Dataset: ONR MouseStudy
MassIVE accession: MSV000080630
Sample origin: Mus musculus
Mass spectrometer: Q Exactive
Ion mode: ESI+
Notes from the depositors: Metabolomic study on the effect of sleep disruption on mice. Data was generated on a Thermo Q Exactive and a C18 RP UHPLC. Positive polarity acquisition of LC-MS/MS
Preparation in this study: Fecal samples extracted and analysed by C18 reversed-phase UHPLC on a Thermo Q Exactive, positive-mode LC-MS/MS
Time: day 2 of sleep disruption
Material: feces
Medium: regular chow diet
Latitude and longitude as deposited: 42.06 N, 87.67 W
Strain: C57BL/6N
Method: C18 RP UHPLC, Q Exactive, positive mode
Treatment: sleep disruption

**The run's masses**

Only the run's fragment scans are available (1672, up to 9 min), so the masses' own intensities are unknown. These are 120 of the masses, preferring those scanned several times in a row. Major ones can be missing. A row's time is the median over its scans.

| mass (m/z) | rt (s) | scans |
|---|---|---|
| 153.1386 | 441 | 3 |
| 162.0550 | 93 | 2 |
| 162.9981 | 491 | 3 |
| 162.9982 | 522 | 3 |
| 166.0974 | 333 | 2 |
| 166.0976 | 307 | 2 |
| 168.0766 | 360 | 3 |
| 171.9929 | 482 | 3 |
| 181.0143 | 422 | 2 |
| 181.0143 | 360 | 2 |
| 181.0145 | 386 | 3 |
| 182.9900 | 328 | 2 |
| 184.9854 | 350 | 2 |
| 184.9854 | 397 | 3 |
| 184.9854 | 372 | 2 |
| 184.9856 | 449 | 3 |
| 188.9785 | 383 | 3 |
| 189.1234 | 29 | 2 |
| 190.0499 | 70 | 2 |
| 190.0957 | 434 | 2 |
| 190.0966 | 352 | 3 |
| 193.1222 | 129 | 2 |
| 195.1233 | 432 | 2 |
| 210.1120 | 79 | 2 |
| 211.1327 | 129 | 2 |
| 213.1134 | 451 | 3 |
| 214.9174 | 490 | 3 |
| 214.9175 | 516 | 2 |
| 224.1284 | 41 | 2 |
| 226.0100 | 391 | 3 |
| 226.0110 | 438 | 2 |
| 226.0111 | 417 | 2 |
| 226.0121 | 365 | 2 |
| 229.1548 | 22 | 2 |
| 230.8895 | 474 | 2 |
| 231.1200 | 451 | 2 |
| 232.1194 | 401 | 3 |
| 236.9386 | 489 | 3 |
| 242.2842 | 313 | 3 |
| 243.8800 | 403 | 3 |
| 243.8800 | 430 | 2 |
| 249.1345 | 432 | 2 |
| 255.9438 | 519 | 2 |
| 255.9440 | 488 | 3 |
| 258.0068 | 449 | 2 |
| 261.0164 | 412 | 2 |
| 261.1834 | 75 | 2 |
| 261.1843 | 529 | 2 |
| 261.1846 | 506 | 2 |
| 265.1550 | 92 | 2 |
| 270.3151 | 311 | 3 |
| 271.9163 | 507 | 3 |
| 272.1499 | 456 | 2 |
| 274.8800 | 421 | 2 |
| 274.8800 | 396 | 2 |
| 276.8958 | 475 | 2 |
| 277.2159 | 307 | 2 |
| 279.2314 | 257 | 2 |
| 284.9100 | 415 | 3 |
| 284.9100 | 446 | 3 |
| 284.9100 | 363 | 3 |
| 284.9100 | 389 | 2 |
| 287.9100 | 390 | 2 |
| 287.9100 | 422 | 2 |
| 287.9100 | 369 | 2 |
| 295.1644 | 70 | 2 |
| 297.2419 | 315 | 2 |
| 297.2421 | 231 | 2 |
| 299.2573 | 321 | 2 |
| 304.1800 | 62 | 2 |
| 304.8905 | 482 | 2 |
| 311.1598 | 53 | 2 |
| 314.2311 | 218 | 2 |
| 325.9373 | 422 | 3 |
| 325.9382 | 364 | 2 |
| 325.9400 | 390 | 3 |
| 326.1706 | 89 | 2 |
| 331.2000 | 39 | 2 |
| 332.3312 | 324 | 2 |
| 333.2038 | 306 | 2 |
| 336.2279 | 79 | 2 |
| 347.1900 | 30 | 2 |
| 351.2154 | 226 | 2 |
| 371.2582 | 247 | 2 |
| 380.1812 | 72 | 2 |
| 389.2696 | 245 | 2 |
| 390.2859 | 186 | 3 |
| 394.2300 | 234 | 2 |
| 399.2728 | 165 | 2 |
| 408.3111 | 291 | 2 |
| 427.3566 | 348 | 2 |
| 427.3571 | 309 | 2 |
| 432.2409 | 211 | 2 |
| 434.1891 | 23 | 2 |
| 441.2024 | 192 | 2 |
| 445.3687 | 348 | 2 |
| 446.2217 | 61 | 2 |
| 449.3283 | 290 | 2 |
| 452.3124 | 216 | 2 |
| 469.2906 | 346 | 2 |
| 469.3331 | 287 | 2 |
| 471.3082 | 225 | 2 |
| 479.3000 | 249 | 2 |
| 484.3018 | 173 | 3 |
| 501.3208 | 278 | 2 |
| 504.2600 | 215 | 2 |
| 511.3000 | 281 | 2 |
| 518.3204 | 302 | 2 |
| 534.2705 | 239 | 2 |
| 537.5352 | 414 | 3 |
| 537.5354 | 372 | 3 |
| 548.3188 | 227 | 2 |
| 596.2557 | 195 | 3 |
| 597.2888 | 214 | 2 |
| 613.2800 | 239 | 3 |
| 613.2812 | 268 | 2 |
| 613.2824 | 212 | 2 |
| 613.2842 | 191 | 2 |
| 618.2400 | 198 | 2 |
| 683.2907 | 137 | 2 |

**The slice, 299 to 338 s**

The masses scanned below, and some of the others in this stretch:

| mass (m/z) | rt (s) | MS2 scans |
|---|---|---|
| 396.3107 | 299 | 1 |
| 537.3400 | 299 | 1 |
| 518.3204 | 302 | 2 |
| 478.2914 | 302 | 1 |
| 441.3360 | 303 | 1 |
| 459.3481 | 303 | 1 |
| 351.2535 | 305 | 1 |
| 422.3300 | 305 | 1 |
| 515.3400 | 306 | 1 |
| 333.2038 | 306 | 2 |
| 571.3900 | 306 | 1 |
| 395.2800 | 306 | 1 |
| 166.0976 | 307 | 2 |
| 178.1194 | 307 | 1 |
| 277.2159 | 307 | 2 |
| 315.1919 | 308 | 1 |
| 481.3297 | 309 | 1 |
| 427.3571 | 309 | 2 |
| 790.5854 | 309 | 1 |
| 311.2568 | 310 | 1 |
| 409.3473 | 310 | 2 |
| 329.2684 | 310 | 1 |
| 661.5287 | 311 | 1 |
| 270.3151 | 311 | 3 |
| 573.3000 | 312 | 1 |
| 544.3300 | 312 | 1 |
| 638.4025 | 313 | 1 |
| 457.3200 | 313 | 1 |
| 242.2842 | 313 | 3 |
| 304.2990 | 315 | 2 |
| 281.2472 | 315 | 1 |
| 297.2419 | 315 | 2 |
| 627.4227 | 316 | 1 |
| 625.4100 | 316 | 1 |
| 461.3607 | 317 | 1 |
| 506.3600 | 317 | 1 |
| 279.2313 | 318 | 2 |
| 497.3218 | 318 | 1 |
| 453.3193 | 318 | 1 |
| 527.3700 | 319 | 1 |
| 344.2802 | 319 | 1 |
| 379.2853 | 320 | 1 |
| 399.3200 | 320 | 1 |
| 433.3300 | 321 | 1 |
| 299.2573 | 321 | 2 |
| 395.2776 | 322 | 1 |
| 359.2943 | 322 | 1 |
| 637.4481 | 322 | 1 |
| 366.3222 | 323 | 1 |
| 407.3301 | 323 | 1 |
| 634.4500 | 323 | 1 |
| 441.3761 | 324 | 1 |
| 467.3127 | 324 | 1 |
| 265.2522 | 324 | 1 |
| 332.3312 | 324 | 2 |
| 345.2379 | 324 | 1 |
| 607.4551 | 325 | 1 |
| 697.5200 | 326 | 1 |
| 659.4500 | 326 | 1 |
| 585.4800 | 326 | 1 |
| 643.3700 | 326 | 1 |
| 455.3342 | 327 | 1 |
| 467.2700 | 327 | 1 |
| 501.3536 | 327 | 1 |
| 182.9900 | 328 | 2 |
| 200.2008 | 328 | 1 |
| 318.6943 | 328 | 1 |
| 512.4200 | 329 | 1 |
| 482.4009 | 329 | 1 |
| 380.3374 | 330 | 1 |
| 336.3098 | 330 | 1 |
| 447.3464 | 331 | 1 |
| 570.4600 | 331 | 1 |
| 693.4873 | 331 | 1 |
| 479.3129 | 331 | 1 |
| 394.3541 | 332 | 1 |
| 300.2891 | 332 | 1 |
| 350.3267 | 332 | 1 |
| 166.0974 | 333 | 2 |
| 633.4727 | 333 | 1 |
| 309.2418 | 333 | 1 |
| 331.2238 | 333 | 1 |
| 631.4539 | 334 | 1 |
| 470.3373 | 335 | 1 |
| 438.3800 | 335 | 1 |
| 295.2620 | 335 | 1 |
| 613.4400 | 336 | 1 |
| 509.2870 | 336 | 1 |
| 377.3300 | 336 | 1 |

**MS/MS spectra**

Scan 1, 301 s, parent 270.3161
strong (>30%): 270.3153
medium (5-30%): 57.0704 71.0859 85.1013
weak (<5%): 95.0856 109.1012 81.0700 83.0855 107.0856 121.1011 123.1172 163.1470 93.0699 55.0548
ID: Fragments: 85.1013 C6H13+, 83.0855 C6H11+, 71.0859 C5H11+, 57.0704 C4H9+. Ion formula C18H40N+; adduct and structure open. Possibly formed in the source.

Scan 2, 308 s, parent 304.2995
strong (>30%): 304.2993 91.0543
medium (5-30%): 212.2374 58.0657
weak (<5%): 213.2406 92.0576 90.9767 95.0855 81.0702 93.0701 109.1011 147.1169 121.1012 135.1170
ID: Fragments: 212.2374 C14H30N+, 91.0543 C7H7+. [M]+ of C21H38N; probably Benzododecinium, CCCCCCCCCCCC[N+](C)(C)Cc1ccccc1 or a near isomer.

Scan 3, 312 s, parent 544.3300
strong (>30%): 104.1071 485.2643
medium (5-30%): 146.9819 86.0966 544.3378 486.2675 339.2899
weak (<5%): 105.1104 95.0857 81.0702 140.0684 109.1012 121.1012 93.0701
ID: Low-mass fragments fit 104.1071 C5H14NO+, 86.0966 C5H12N+. Formula: undetermined. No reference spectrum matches.

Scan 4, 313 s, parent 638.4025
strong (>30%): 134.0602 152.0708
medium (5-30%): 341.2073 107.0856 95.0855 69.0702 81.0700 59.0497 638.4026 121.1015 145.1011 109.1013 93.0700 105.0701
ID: [M+H]+ of C38H55NO7; a weak lead is CNc1ccccc1C(=O)OC1CC2(C)C(O)CC3(C)C(C(=O)CC4C5(C)CCC(O)C(C)(CO)C5CCC43C)C2CC1(C)C=O or something close to it. This scan alone may not settle the call.
Possible structures for C38H55NO7 [M+H]+ (probability):
- CNc1ccccc1C(=O)OC1CC2(C)C(O)CC3(C)C(C(=O)CC4C5(C)CCC(O)C(C)(CO)C5CCC43C)C2CC1(C)C=O: 0.36
- CNc1ccccc1C(=O)OC1CC2(C)C(O)CC3(C)C4(C)CCC5C(C)(CO)C(O)CCC5(C)C4CC4OC43C2CC1(C)C=O: 0.15
- none of these: 0.49

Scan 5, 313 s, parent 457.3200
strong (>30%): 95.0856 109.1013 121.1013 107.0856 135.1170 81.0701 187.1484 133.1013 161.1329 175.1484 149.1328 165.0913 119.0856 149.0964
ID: Low-mass fragments fit 135.1170 C10H15+, 121.1013 C9H13+, 109.1013 C8H13+, 107.0856 C8H11+, 95.0856 C7H11+. Formula candidates: C24H46N2O4P+ 0.09. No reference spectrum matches.

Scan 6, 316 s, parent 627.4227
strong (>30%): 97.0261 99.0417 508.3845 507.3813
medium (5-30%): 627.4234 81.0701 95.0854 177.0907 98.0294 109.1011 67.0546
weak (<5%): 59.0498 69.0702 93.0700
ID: Best ion formula, uncertain: C36H60NaO7+. This ion alone may not settle the call.

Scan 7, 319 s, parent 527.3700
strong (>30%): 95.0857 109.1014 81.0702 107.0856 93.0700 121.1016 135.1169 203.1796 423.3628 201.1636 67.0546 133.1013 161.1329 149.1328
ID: Ion formula C33H51O5+; adduct and structure open. This scan alone may not settle the call.

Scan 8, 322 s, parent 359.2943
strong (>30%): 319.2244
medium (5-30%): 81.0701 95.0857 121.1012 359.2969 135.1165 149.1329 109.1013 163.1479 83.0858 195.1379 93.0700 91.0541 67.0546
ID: Peaks explained: 121.1012 C9H13+, 95.0857 C7H11+, 81.0701 C6H9+. Ion formula C24H39O2+; adduct and structure open.
Possible structures (probability):
- Lithocholic acid, CC(CCC(=O)O)C1CCC2C3CCC4CC(O)CCC4(C)C3CCC12C as [M+H-H2O]+: 0.11
- CC(CCC(=O)O)C1CCC2C3CCC4CCCC(O)C4(C)C3CCC12C as [M+H-H2O]+: 0.10
- CC(CCC(=O)O)C1CCC2C3CCC4(O)CCCCC4(C)C3CCC12C as [M+H-H2O]+: 0.07
- CC(CCC(=O)O)C1CCC2C3CCC4CC(O)CCC4C3CCCC12C as [M+H-H2O]+: 0.07
- 5beta-Chol-2-en-24-oic Acid, CC(CCC(=O)O)C1CCC2C3CCC4CC=CCC4(C)C3CCC12C as [M+H]+: 0.07
- none of these: 0.58

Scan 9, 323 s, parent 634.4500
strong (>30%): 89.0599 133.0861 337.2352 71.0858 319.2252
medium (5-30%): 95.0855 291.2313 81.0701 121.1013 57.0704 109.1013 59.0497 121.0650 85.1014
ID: Assigned product ions: 133.0861 C6H13O3+, 89.0599 C4H9O2+. [M+NH4]+ of C33H60O10; best candidate, uncertain: Nonoxynol-9, CCCCCCCCCc1ccc(OCCOCCOCCOCCOCCOCCOCCOCCOCCO)cc1. Class: Phenol ethers.
Possible structures for C33H60O10 [M+NH4]+ (probability):
- Nonoxynol-9, CCCCCCCCCc1ccc(OCCOCCOCCOCCOCCOCCOCCOCCOCCO)cc1: 0.56
- none of these: 0.44

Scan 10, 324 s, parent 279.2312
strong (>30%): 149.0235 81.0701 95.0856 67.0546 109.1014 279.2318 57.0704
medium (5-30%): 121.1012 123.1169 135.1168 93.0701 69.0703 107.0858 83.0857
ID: Assigned ions: 95.0856 C7H11+, 81.0701 C6H9+, 67.0546 C5H7+. Ion formula C18H31O2+; adduct and structure open.

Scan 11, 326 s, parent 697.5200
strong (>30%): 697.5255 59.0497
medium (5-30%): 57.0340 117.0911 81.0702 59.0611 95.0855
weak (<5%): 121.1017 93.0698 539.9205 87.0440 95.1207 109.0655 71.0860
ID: Low-mass fragments fit 95.0855 C7H11+, 81.0702 C6H9+, 59.0611 C2H7N2+, 59.0497 C3H7O+, 57.0340 C3H5O+. Formula: undetermined. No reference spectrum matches.

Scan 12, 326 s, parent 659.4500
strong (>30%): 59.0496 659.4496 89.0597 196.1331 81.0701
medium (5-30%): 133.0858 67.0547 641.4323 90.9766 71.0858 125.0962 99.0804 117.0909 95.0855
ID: Best ion formula, uncertain: C37H64NaO8+. This ion alone may not settle the call.

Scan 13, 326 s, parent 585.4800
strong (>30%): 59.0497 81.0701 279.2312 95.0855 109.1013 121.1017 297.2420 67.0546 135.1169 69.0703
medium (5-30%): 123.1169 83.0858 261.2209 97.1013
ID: Low-mass fragments fit 121.1017 C9H13+, 109.1013 C8H13+, 95.0855 C7H11+, 81.0701 C6H9+, 59.0497 C3H7O+. Formula: undetermined. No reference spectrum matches.

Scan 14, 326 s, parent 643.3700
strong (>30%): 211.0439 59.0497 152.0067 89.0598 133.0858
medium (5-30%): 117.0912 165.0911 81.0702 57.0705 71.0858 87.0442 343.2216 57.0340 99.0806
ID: Low-mass fragments fit 89.0598 C4H9O2+, 81.0702 C6H9+, 71.0858 C5H11+, 59.0497 C3H7O+, 57.0705 C4H9+. Formula: undetermined. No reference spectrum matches.

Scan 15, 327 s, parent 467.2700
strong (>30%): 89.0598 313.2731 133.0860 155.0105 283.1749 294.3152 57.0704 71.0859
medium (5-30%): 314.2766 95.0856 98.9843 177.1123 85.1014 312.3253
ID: Low-mass fragments fit 95.0856 C7H11+, 89.0598 C4H9O2+, 85.1014 C6H13+, 71.0859 C5H11+, 57.0704 C4H9+. Formula: undetermined. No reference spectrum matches.

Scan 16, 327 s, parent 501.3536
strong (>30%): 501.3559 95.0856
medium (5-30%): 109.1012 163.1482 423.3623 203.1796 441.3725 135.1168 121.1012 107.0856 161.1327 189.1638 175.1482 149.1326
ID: Assigned product ions: 163.1482 C12H19+, 109.1012 C8H13+, 95.0856 C7H11+. Best ion formula, uncertain: C29H50NaO5+.

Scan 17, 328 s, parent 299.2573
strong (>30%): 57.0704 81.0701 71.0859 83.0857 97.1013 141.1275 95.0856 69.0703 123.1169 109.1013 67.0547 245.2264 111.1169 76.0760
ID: Losses from the precursor: 3 H2O to 245.2264. Low-mass fragments fit 97.1013 C7H13+, 83.0857 C6H11+, 81.0701 C6H9+, 71.0859 C5H11+, 57.0704 C4H9+. Formula: undetermined. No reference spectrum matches.

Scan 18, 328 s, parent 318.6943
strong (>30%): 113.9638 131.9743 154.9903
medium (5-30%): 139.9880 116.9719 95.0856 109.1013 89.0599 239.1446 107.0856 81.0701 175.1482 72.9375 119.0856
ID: Low-mass fragments fit 109.1013 C8H13+, 107.0856 C8H11+, 95.0856 C7H11+, 89.0599 C4H9O2+, 81.0701 C6H9+. Formula: undetermined. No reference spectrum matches.

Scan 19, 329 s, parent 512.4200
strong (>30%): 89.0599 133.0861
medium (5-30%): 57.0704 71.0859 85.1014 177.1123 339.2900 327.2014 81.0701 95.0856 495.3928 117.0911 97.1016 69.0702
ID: Peaks explained: 177.1123 C8H17O4+, 133.0861 C6H13O3+, 89.0599 C4H9O2+, 85.1014 C6H13+, 71.0859 C5H11+, 57.0704 C4H9+. [M+NH4]+ of C26H54O8; a weak lead is Dodecylheptaglycol, CCCCCCCCCCCCOCCOCCOCCOCCOCCOCCOCCO or something close to it.

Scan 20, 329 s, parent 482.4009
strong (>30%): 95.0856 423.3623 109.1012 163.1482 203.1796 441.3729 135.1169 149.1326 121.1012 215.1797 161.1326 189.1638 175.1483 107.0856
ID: Best ion formula, uncertain: C25H56NO7+. This scan alone may not settle the call.

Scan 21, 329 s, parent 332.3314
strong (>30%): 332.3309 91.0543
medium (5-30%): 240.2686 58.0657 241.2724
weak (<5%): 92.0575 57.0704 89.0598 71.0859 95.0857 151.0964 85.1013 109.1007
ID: Assigned ions: 240.2686 C16H34N+, 91.0543 C7H7+, 58.0657 C3H8N+, 57.0704 C4H9+. [M]+ of C23H42N; probably Benzyl-dimethyl-tetradecylammonium, CCCCCCCCCCCCCC[N+](C)(C)Cc1ccccc1 or a near isomer.

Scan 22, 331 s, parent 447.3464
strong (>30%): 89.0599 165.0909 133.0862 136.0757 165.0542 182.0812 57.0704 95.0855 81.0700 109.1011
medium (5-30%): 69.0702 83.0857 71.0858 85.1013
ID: Assigned product ions: 165.0909 C10H13O2+, 165.0542 C9H9O3+, 95.0855 C7H11+, 57.0704 C4H9+. Best ion formula, uncertain: C28H47O4+.

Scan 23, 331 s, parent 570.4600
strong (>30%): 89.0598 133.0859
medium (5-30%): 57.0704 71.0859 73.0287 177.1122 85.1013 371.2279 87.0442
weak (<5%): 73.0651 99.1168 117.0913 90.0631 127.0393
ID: Assigned ions: 133.0859 C6H13O3+, 89.0598 C4H9O2+, 71.0859 C5H11+, 57.0704 C4H9+. [M+NH4]+ of C29H60O9; a weak lead is CCCCCCCCCCCCCOCCOCCOCCOCCOCCOCCOCCOCCO or something close to it. Class: Organooxygen compounds.

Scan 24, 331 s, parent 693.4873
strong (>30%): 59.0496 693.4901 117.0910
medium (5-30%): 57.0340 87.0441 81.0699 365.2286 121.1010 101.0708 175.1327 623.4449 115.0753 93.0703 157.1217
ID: Low-mass fragments fit 121.1010 C9H13+, 87.0441 C4H7O2+, 81.0699 C6H9+, 59.0496 C3H7O+, 57.0340 C3H5O+. Formula candidates: C47H65O4+ 0.19. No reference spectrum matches.

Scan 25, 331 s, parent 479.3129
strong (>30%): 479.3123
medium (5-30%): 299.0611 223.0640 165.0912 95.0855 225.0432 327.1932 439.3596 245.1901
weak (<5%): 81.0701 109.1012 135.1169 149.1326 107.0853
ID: Reads as siloxane background ion.

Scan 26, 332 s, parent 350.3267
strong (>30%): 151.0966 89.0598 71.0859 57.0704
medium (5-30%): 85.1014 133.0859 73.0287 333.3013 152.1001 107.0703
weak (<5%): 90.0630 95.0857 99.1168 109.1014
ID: Assigned product ions: 333.3013 C19H41O4+, 151.0966 C6H15O4+, 85.1014 C6H13+, 73.0287 C3H5O2+, 71.0859 C5H11+, 57.0704 C4H9+. [M+NH4]+ of C19H40O4; a weak lead is 2-[2-(2-tridecoxyethoxy)ethoxy]ethanol, CCCCCCCCCCCCCOCCOCCOCCO or something close to it.

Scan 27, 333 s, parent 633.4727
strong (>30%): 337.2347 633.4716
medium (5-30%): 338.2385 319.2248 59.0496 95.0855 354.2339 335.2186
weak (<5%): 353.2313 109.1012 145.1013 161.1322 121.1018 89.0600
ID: Assigned product ions: 337.2347 C18H34NaO4+, 95.0855 C7H11+, 59.0496 C3H7O+. Best ion formula, uncertain: C36H66NaO7+.
Possible structures for C36H66O7 [M+Na]+ (probability):
- CCCCCC=CCC(O)C(O)CCCCCCCC(=O)OC(CCCCCCCC(=O)O)C(O)CC=CCCCCC (in silico): 0.06
- CCCCCC=CCC(O)C(O)CCCCCCCC(=O)OC(CC=CCCCCC)C(O)CCCCCCCC(=O)O (in silico): 0.03
- CCCCCCC(O)CC=CCCCCCCC(O)C(=O)OC(CCCCCCC=CCC(O)CCCCCC)C(=O)O (in silico): 0.03
- none of these: 0.88

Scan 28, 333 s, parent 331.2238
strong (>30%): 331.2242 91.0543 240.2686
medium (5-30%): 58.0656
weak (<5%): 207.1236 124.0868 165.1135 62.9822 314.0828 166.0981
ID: Tentatively the lipid FA 18:3;O methyl ester (C19H32O3, [M+Na]+). This ion alone may not settle the call.

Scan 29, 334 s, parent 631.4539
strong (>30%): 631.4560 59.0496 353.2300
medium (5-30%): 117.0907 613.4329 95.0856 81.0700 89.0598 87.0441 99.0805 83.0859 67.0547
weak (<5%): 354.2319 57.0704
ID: Fragments: 117.0907 C6H13O2+, 59.0496 C3H7O+. Best ion formula, uncertain: C36H64NaO7+.

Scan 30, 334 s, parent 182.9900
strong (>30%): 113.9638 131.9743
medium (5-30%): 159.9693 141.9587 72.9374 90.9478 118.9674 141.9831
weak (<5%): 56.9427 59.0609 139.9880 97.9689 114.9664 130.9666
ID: Reads as inorganic or metal-containing ion.

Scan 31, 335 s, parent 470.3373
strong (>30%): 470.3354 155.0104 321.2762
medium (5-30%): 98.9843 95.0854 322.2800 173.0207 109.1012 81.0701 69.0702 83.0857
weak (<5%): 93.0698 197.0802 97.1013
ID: Low-mass fragments fit 109.1012 C8H13+, 95.0854 C7H11+, 83.0857 C6H11+, 81.0701 C6H9+, 69.0702 C5H9+. Formula: undetermined. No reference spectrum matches.

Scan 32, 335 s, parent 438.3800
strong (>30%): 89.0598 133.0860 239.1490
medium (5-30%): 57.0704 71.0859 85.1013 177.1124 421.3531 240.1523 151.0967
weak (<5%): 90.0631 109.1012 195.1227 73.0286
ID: Assigned ions: 239.1490 C10H23O6+, 57.0704 C4H9+. C23H52NO6+; most likely C23H48O6 as [M+NH4]+. No structure assigned. Class: Organooxygen compounds.
Possible structures for C23H48O6 [M+NH4]+ (probability):
- 2-[2-[2-[2-(2-tridecoxyethoxy)ethoxy]ethoxy]ethoxy]ethanol, CCCCCCCCCCCCCOCCOCCOCCOCCOCCO: 0.13
- CCCCCCCCCCCC(C)OCCOCCOCCOCCOCCO (in silico): 0.08
- CCCCCCCC(CCCCC)OCCOCCOCCOCCOCCO: 0.03
- none of these: 0.76

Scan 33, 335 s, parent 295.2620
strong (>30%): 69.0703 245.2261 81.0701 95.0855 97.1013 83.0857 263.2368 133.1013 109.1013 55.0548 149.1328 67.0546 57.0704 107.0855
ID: Losses from the precursor: CH4O to 263.2368. Peaks explained: 245.2261 C18H29+, 97.1013 C7H13+, 95.0855 C7H11+, 83.0857 C6H11+, 81.0701 C6H9+, 69.0703 C5H9+. Tentatively the lipid FA 18:1;O methyl ester (C19H36O3, [M+H-H2O]+).

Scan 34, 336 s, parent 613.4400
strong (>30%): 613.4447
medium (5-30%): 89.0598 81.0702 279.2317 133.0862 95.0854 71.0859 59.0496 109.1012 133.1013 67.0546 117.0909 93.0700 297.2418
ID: C36H62NaO6+; most likely C36H62O6 as [M+Na]+. No structure assigned.

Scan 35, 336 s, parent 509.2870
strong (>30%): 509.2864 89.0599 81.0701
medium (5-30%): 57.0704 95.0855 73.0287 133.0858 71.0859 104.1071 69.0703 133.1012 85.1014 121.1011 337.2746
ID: Low-mass fragments fit 95.0855 C7H11+, 89.0599 C4H9O2+, 81.0701 C6H9+, 73.0287 C3H5O2+, 57.0704 C4H9+. Formula: undetermined. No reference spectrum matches.

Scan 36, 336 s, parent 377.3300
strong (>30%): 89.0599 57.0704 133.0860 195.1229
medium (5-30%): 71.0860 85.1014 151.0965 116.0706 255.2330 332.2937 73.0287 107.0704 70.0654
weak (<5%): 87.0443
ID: Assigned product ions: 195.1229 C8H19O5+, 57.0704 C4H9+. C21H45O5+; most likely C21H44O5 as [M+H]+. No structure assigned.
Possible structures for C21H44O5 [M+H]+ (probability):
- 2-[2-[2-(2-tridecoxyethoxy)ethoxy]ethoxy]ethanol, CCCCCCCCCCCCCOCCOCCOCCOCCO: 0.44
- none of these: 0.56

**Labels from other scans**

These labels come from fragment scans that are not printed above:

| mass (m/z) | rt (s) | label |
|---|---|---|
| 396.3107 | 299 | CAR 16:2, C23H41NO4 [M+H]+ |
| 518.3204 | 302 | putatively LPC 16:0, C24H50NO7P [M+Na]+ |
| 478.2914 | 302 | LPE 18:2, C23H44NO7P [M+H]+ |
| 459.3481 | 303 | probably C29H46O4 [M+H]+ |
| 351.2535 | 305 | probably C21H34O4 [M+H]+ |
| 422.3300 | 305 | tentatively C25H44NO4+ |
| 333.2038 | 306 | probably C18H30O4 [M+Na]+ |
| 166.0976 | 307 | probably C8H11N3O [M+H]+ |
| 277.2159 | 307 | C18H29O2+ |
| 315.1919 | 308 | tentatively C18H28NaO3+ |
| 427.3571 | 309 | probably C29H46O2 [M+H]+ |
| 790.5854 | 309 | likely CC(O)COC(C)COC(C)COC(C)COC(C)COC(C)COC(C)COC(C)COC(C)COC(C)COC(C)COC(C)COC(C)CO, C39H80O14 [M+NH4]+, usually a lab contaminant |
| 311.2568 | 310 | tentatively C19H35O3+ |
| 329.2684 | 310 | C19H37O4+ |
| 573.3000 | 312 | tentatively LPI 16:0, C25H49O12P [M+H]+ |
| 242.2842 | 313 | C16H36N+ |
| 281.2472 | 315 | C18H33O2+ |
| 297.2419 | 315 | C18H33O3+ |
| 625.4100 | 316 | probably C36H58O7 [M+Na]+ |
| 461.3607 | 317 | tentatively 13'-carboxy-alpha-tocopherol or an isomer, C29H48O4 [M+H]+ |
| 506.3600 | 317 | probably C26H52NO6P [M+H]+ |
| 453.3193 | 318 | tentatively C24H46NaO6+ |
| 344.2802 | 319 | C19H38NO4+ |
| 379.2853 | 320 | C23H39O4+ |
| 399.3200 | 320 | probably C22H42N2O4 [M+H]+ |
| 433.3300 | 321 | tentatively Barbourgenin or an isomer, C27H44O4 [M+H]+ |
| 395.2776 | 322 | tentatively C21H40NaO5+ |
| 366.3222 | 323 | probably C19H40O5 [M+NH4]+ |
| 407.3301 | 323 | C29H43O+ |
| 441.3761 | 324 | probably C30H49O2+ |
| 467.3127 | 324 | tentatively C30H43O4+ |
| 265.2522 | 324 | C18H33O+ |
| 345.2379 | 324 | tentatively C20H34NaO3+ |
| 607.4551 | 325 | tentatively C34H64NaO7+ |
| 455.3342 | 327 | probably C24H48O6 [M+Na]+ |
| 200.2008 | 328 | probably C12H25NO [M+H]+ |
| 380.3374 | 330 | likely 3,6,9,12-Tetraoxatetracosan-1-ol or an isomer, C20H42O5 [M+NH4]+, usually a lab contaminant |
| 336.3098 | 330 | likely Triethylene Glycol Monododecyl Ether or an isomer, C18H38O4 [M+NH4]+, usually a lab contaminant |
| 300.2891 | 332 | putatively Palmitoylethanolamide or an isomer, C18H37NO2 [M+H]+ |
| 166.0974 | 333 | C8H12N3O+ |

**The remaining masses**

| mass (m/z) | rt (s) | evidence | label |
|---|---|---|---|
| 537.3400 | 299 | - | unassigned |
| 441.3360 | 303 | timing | probably [M+H-H2O]+ of the molecule that gives 459.3481 (C29H46O4) |
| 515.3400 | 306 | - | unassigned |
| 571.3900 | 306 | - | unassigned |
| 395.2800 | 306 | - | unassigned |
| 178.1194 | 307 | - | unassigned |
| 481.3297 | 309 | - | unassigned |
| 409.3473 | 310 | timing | probably [M+H-H2O]+ of the molecule that gives 427.3571 (C29H46O2) |
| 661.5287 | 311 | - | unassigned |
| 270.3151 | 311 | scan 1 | C18H40N+ |
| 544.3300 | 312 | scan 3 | unassigned |
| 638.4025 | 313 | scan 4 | tentatively CNc1ccccc1C(=O)OC1CC2(C)C(O)CC3(C)C(C(=O)CC4C5(C)CCC(O)C(C)(CO)C5CCC43C)C2CC1(C)C=O or an isomer, C38H55NO7 [M+H]+ |
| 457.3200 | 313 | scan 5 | unassigned |
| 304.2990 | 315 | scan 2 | likely Benzododecinium or an isomer, C21H38N [M]+, usually a lab contaminant |
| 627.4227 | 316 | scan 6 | tentatively C36H60NaO7+ |
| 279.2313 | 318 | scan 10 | C18H31O2+ |
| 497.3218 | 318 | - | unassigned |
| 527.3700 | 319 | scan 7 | probably C33H51O5+ |
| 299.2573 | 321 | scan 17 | unassigned |
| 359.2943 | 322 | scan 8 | C24H39O2+ |
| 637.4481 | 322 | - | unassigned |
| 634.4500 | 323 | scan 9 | tentatively Nonoxynol-9, C33H60O10 [M+NH4]+, usually a lab contaminant |
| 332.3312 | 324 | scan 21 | likely Benzyl-dimethyl-tetradecylammonium or an isomer, C23H42N [M]+, usually a lab contaminant |
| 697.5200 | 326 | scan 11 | unassigned |
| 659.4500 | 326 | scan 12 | tentatively C37H64NaO8+ |
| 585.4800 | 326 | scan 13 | unassigned |
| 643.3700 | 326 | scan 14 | unassigned |
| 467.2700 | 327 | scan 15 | unassigned |
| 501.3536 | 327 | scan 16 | tentatively C29H50NaO5+ |
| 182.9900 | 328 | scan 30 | probably an inorganic or metal-containing ion |
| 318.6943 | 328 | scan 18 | unassigned |
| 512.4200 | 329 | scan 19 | tentatively Dodecylheptaglycol or an isomer, C26H54O8 [M+NH4]+, usually a lab contaminant |
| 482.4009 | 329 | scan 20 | tentatively C25H56NO7+ |
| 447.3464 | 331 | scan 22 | tentatively C28H47O4+ |
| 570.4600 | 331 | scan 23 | tentatively CCCCCCCCCCCCCOCCOCCOCCOCCOCCOCCOCCOCCO or an isomer, C29H60O9 [M+NH4]+, usually a lab contaminant |
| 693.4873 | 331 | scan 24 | unassigned |
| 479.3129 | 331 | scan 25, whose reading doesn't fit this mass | unassigned |
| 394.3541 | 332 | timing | probably [M+NH4]+ of the molecule that gives 377.3300 (C21H44O5) |
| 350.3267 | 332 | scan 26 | tentatively 2-[2-(2-tridecoxyethoxy)ethoxy]ethanol or an isomer, C19H40O4 [M+NH4]+, usually a lab contaminant |
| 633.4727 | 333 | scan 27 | tentatively C36H66NaO7+ |
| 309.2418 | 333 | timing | probably [M+H]+ of the molecule that gives 331.2238 (tentatively FA 18:3;O methyl ester) |
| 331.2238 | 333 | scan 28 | tentatively FA 18:3;O methyl ester, C19H32O3 [M+Na]+ |
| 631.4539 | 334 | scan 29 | tentatively C36H64NaO7+ |
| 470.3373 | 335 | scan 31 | unassigned |
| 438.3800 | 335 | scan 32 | probably C23H48O6 [M+NH4]+ |
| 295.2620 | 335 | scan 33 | tentatively FA 18:1;O methyl ester, C19H36O3 [M+H-H2O]+ |
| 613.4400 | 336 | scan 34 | probably C36H62O6 [M+Na]+ |
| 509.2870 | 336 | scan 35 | unassigned |
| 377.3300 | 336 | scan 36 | probably C21H44O5 [M+H]+ |

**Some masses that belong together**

- At 303 s, 2 masses probably come from one molecule, C29H46O4: 459.3481 [M+H]+ and 441.3360 [M+H-H2O]+.
- At 309 s, 2 masses probably come from one molecule, C29H46O2: 427.3571 [M+H]+ and 409.3473 [M+H-H2O]+.
- At 333 s, 2 masses probably come from one molecule, tentatively FA 18:3;O methyl ester (C19H32O3): 331.2238 [M+Na]+ and 309.2418 [M+H]+.
- At 336 s, 2 masses probably come from one molecule, C21H44O5: 377.3300 [M+H]+ and 394.3541 [M+NH4]+.